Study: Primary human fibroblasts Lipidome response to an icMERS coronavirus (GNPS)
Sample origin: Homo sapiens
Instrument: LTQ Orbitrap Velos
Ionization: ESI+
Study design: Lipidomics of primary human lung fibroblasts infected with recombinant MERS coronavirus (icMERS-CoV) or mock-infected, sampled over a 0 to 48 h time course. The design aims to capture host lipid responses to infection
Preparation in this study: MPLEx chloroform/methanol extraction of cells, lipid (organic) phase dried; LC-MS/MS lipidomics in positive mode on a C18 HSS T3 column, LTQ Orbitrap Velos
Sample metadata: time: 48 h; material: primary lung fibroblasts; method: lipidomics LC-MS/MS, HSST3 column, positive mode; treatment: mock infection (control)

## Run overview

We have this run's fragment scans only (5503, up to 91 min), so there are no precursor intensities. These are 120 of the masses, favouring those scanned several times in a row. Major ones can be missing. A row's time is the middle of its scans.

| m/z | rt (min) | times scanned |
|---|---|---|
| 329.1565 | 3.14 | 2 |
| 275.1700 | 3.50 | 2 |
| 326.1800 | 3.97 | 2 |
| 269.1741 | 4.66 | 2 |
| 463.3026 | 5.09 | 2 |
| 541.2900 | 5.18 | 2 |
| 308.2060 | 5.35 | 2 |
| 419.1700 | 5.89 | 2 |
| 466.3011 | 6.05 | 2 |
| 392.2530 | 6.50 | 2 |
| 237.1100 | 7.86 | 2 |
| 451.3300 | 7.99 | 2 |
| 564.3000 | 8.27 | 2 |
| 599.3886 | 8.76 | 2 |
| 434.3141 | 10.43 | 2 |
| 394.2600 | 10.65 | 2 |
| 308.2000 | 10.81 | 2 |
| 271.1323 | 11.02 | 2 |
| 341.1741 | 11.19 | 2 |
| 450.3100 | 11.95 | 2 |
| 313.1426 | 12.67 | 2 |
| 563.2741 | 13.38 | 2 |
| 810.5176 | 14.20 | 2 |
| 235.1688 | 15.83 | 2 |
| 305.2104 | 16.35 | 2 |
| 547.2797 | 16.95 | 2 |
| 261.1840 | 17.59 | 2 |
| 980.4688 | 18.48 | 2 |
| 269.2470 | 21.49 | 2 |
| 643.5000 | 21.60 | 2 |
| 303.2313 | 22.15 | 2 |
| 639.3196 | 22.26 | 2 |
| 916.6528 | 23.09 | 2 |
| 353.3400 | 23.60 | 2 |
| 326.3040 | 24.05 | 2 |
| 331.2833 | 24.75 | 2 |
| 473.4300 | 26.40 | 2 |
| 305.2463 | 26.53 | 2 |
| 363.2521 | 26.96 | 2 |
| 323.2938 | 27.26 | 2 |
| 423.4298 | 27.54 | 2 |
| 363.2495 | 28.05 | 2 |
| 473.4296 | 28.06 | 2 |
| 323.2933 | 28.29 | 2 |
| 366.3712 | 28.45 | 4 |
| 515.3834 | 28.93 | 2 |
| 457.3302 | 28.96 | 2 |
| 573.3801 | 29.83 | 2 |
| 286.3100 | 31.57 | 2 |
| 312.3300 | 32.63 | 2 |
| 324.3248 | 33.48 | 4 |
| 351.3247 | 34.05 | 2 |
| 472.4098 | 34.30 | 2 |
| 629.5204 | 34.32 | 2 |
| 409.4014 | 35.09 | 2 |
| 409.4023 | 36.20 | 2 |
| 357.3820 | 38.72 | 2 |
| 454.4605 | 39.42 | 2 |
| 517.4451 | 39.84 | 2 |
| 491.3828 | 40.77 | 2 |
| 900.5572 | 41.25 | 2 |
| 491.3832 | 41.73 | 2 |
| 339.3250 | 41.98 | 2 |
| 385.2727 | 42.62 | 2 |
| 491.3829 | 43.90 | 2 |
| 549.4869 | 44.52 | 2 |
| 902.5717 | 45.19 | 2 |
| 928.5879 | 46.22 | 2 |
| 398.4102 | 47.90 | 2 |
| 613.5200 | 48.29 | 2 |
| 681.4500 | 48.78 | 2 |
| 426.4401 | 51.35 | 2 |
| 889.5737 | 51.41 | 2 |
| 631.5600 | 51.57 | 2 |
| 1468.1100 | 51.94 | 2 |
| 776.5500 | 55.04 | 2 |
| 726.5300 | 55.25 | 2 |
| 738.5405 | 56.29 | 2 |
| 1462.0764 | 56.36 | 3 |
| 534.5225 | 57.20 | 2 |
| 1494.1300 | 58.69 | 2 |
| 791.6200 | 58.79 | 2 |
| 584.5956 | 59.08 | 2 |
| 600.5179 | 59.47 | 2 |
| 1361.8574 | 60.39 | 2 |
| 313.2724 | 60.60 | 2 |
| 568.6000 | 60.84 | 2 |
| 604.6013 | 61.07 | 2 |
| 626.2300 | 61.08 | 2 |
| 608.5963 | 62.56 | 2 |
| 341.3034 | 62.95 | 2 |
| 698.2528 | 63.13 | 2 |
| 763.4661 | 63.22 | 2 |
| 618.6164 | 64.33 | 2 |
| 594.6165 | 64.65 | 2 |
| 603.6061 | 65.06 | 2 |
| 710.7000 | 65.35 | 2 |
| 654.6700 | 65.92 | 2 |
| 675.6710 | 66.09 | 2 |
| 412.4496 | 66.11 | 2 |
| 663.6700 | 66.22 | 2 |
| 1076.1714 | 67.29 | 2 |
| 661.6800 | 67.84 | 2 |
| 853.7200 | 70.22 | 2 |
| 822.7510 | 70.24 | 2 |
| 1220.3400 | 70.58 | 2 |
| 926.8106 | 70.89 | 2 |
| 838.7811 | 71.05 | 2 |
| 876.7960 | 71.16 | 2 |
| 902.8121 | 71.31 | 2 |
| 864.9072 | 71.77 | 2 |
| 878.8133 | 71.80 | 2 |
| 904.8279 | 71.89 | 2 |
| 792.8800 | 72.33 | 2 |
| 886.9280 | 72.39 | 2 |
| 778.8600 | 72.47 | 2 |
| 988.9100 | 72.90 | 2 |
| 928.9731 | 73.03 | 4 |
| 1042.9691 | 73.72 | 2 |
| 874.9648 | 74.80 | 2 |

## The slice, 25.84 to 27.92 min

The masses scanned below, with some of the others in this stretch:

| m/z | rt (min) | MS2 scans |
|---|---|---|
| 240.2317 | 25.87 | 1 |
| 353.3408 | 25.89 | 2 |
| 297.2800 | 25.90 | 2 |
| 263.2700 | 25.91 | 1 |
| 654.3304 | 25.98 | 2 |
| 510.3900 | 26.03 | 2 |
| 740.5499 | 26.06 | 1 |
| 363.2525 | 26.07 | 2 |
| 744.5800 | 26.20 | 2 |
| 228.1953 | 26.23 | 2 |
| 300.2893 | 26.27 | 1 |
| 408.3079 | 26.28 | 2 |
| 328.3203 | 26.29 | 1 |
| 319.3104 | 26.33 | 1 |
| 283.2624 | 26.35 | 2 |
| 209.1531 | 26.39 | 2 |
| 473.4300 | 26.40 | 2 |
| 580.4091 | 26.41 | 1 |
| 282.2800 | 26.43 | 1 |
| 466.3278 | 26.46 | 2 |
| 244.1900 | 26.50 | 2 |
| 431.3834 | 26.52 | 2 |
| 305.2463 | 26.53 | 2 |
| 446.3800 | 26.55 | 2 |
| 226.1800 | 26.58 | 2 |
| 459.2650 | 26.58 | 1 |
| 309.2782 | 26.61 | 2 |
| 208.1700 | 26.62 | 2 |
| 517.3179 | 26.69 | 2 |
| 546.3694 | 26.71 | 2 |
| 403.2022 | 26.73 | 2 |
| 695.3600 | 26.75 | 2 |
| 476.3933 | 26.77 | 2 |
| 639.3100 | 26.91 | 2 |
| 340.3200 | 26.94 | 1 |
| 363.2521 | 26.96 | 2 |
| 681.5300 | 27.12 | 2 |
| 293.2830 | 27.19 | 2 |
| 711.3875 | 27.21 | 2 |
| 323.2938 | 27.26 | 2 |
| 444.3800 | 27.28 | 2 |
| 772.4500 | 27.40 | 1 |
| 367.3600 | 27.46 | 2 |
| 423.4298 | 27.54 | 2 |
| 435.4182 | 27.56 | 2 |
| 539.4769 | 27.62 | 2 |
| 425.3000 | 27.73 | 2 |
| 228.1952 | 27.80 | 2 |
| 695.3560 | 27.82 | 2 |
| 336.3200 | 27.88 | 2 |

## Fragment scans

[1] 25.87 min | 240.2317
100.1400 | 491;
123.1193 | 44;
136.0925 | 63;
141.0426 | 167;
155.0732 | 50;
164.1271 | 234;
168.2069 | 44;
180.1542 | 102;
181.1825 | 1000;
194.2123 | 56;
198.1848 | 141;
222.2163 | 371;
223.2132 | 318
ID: Best ion formula, uncertain: C15H30NO+. Some main peaks are unassigned, so the spectrum may be mixed.

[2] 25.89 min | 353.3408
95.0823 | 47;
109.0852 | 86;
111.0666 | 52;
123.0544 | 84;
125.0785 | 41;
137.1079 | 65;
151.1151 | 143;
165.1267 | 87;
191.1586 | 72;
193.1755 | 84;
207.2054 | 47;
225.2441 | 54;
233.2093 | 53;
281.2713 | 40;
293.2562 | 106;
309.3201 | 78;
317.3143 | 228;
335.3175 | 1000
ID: Ion formula C23H45O2+; adduct and structure open. A better scan would help confirm this. Some main peaks are unassigned, so the spectrum may be mixed.

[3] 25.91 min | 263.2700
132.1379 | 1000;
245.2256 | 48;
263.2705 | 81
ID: Best ion formula, uncertain: C14H35N2O2+. Confidence 0.74.
Peaks:
  m/z 132.1379 C7H18NO+ (C7H17NO lost)
  m/z 263.2705 precursor

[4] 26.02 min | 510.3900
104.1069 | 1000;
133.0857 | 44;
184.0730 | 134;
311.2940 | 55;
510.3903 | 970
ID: Tentatively the lipid LPC O-18:0 (C26H56NO6P, [M+H]+). Confidence 0.65.
Peaks:
  m/z 104.1069 C5H14NO+
  m/z 184.0730 C5H15NO4P+
  m/z 311.2940 C20H39O2+
  m/z 510.3903 precursor

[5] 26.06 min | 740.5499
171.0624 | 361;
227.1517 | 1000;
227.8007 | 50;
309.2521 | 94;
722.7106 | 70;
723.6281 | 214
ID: Ion formula C38H78NO12+; adduct and structure open. A better scan would help confirm this. Confidence 0.92.

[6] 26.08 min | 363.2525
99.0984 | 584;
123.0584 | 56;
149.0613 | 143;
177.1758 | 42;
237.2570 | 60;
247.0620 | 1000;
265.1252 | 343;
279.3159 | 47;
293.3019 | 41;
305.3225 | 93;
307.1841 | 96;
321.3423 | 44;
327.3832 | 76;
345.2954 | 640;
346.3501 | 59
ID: Ion formula C22H35O4+; adduct and structure open. A better scan would help confirm this. Some main peaks are unassigned, so the spectrum may be mixed.

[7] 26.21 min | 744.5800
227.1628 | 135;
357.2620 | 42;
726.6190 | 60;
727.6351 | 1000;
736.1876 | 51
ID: Best ion formula, uncertain: C38H82NO12+. A better scan would help confirm this. Some main peaks are unassigned, so the spectrum may be mixed.

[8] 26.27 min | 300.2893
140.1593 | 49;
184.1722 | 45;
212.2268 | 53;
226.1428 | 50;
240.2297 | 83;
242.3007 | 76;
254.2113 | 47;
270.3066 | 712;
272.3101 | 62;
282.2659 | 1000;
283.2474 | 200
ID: Best ion formula, uncertain: C18H38NO2+. Some main peaks are unassigned, so the spectrum may be mixed.

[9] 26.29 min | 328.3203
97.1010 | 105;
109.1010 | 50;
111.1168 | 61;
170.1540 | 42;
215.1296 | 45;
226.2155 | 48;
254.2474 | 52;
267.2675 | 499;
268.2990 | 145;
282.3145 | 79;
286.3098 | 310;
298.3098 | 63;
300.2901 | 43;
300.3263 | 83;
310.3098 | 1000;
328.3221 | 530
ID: Tentatively NAE 18:0, CCCCCCCCCCCCCCCCCC(=O)NCCO or a related isomer (C20H41NO2, [M+H]+). Confidence 0.56.
Peaks:
  m/z 97.1010 C7H13+
  m/z 109.1010 C8H13+
  m/z 111.1168 C8H15+
  m/z 170.1540 C10H20NO+ (C10H22O lost)
  m/z 226.2155 C14H28NO+ (C6H14O lost)
  m/z 254.2474 C16H32NO+ (C4H10O lost)
  m/z 267.2675 C18H35O+ (C2H7NO lost)
  m/z 268.2990 C18H38N+ (C2H4O2 lost)
  m/z 282.3145 C19H40N+ (CH2O2 lost)
  m/z 286.3098 C18H40NO+ (C2H2O lost)
  m/z 298.3098 C19H40NO+ (CH2O lost)
  m/z 300.2901 C18H38NO2+ (C2H4 lost)
  m/z 300.3263 C19H42NO+ (CO lost)
  m/z 310.3098 C20H40NO+ (H2O lost)
  m/z 328.3221 precursor
Ranked candidates for C20H41NO2 [M+H]+:
  NAE 18:0, CCCCCCCCCCCCCCCCCC(=O)NCCO, p=0.17
  N-(hydroxymethyl)-N-methyloctadecanamide, CCCCCCCCCCCCCCCCCC(=O)N(C)CO, p=0.07
  other, p=0.76

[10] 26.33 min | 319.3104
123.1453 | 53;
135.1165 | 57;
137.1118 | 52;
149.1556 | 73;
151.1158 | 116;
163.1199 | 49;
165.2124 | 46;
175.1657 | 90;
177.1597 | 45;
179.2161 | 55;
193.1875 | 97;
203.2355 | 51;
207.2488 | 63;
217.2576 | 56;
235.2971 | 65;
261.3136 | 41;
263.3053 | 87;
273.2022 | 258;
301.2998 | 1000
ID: Losses from the precursor: H2O to 301.2998. By mass alone: 135.1165 C10H15+.

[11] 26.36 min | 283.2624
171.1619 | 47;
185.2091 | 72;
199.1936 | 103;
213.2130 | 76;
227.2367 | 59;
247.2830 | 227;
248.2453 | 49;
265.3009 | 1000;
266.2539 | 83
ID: Best ion formula, uncertain: C18H35O2+. Some main peaks are unassigned, so the spectrum may be mixed.

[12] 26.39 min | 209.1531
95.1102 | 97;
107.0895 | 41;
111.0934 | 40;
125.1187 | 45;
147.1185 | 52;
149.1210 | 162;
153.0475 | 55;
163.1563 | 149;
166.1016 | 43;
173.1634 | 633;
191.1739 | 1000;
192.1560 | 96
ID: Ion formula C13H21O2+; adduct and structure open. A better scan would help confirm this. Some main peaks are unassigned, so the spectrum may be mixed.

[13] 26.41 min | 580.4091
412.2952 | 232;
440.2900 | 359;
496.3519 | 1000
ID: Best ion formula, uncertain: C35H54N3O4+. Confidence 0.64.
Peaks:
  m/z 412.2952 C25H38N3O2+ (C10H16O2 lost)
  m/z 440.2900 C26H38N3O3+ (C9H16O lost)
  m/z 496.3519 C30H46N3O3+ (C5H8O lost)

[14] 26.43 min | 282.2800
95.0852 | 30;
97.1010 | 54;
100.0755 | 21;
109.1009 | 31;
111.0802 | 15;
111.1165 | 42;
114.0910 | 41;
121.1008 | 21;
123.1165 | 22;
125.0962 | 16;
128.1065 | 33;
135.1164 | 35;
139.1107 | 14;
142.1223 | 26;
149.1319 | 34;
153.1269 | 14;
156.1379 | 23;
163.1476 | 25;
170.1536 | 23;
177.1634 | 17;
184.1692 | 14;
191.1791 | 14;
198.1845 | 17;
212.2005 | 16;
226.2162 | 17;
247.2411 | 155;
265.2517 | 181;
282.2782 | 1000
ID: Tentatively the lipid FA 18:1 amide (C18H35NO, [M+H]+). Confidence 0.61.
Peaks:
  m/z 95.0852 C7H11+ (C11H25NO lost)
  m/z 97.1010 C7H13+ (C11H23NO lost)
  m/z 100.0755 C5H10NO+ (C13H26 lost)
  m/z 109.1009 C8H13+ (C10H23NO lost)
  m/z 111.0802 C7H11O+ (C11H25N lost)
  m/z 111.1165 C8H15+ (C10H21NO lost)
  m/z 114.0910 C6H12NO+ (C12H24 lost)
  m/z 121.1008 C9H13+
  m/z 123.1165 C9H15+ (C9H21NO lost)
  m/z 125.0962 C8H13O+ (C10H23N lost)
  m/z 128.1065 C7H14NO+ (C11H22 lost)
  m/z 135.1164 C10H15+
  m/z 139.1107 C9H15O+ (C9H21N lost)
  m/z 142.1223 C8H16NO+ (C10H20 lost)
  m/z 149.1319 C11H17+
  m/z 153.1269 C10H17O+ (C8H19N lost)
  m/z 156.1379 C9H18NO+ (C9H18 lost)
  m/z 170.1536 C10H20NO+ (C8H16 lost)
  m/z 184.1692 C11H22NO+ (C7H14 lost)
  m/z 198.1845 C12H24NO+ (C6H12 lost)
  m/z 212.2005 C13H26NO+ (C5H10 lost)
  m/z 226.2162 C14H28NO+ (C4H8 lost)
  m/z 247.2411 C18H31+ (H2O + NH3 lost)
  m/z 265.2517 C18H33O+ (NH3 lost)
  m/z 282.2782 precursor

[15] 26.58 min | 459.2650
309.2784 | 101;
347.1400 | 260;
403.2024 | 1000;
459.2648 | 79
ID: Best ion formula, uncertain: C27H40O4P+. Confidence 0.54.
Peaks:
  m/z 347.1400 C19H24O4P+ (C8H16 lost)
  m/z 403.2024 C23H32O4P+ (C4H8 lost)
  m/z 459.2648 precursor

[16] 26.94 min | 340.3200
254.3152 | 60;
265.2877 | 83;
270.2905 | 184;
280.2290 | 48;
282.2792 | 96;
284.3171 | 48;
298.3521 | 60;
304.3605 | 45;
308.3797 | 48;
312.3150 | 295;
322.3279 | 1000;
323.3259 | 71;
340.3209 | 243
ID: Best ion formula, uncertain: C21H42NO2+. Some main peaks are unassigned, so the spectrum may be mixed.

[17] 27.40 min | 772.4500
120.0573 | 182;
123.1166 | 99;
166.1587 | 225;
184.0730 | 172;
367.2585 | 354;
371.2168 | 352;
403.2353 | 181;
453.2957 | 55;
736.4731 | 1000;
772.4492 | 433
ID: Losses from the precursor: HCl to 736.4731. By mass alone: 166.1587 C11H20N+, 123.1166 C9H15+.

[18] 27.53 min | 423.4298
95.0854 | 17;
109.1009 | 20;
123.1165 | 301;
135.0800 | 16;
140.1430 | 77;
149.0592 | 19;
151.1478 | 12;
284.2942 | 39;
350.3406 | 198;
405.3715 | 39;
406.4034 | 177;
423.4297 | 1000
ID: Tentatively N-(2,2,6,6-tetramethylpiperidin-4-yl)octadecanamide, CCCCCCCCCCCCCCCCCC(=O)NC1CC(C)(C)NC(C)(C)C1 or a related isomer (C27H54N2O, [M+H]+). Confidence 0.52. Class: Fatty Acyls.
Peaks:
  m/z 95.0854 C7H11+
  m/z 109.1009 C8H13+
  m/z 123.1165 C9H15+
  m/z 135.0800 C9H11O+
  m/z 140.1430 C9H18N+
  m/z 151.1478 C11H19+
  m/z 284.2942 C18H38NO+ (C9H17N lost)
  m/z 350.3406 C23H44NO+ (C4H11N lost)
  m/z 406.4034 C27H52NO+ (NH3 lost)
  m/z 423.4297 precursor
Ranked candidates for C27H54N2O [M+H]+:
  N-(2,2,6,6-tetramethylpiperidin-4-yl)octadecanamide, CCCCCCCCCCCCCCCCCC(=O)NC1CC(C)(C)NC(C)(C)C1, p=0.37
  other, p=0.63

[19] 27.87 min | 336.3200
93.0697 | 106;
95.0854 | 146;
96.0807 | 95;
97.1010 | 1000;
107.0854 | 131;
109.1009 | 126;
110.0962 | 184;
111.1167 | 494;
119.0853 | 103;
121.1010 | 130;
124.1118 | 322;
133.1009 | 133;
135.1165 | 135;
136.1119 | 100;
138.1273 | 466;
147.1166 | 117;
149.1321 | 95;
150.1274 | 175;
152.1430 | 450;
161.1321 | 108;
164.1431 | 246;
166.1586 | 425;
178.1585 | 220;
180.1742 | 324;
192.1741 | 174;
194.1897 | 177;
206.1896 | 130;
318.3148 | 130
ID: By mass alone: 136.1119 C9H14N+, 135.1165 C10H15+, 133.1009 C10H13+, 124.1118 C8H14N+, 121.1010 C9H13+, 119.0853 C9H11+, 111.1167 C8H15+, 110.0962 C7H12N+, 109.1009 C8H13+, 107.0854 C8H11+, 97.1010 C7H13+, 96.0807 C6H10N+, 95.0854 C7H11+, 93.0697 C7H9+.

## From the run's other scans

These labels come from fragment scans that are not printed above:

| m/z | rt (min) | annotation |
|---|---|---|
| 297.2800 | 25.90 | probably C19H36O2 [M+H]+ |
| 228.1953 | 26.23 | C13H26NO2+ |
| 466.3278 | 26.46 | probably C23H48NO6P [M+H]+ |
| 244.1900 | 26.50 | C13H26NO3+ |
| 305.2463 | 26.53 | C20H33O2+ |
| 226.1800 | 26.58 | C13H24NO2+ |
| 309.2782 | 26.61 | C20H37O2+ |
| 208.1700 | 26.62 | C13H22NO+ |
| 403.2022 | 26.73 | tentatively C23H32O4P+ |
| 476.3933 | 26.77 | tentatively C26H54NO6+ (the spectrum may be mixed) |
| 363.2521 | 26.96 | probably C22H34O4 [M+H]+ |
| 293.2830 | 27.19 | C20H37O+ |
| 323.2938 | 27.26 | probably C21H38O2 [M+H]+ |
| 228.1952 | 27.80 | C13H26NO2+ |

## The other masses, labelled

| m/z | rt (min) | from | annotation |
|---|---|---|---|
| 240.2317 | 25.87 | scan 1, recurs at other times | tentatively C15H30NO+ (the spectrum may be mixed) (perhaps background, or a peak's tail) |
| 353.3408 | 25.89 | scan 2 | probably C23H45O2+ (the spectrum may be mixed) |
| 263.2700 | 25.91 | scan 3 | tentatively C14H35N2O2+ |
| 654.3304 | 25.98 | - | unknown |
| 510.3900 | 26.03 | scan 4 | tentatively LPC O-18:0, C26H56NO6P [M+H]+ |
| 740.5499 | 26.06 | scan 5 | probably C38H78NO12+ |
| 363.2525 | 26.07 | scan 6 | probably C22H35O4+ (the spectrum may be mixed) |
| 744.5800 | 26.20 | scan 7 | tentatively C38H82NO12+ (the spectrum may be mixed) |
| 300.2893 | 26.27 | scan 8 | tentatively C18H38NO2+ (the spectrum may be mixed) |
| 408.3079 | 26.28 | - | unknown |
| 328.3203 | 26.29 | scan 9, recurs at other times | tentatively NAE 18:0 or an isomer, C20H41NO2 [M+H]+ (perhaps background, or a peak's tail) |
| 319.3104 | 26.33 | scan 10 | unknown |
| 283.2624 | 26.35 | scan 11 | tentatively C18H35O2+ (the spectrum may be mixed) |
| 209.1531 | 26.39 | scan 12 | probably C13H21O2+ (the spectrum may be mixed) |
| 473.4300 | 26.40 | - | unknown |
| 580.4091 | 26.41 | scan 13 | tentatively C35H54N3O4+ |
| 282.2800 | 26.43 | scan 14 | tentatively FA 18:1 amide, C18H35NO [M+H]+, usually a lab contaminant |
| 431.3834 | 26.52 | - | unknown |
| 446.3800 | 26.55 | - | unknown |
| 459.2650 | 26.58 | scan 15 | tentatively C27H40O4P+ |
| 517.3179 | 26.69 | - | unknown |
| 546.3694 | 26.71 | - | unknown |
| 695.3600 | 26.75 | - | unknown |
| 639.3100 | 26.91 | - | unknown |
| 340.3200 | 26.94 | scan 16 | tentatively C21H42NO2+ (the spectrum may be mixed) |
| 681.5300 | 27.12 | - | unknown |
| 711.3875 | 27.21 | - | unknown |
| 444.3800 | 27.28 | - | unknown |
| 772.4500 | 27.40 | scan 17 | unknown |
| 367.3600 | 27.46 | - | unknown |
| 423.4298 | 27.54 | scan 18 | tentatively N-(2,2,6,6-tetramethylpiperidin-4-yl)octadecanamide or an isomer, C27H54N2O [M+H]+, usually a lab contaminant |
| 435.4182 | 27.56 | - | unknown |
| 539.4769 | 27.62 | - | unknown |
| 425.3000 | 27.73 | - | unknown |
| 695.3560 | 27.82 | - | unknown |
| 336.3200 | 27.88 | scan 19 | unknown |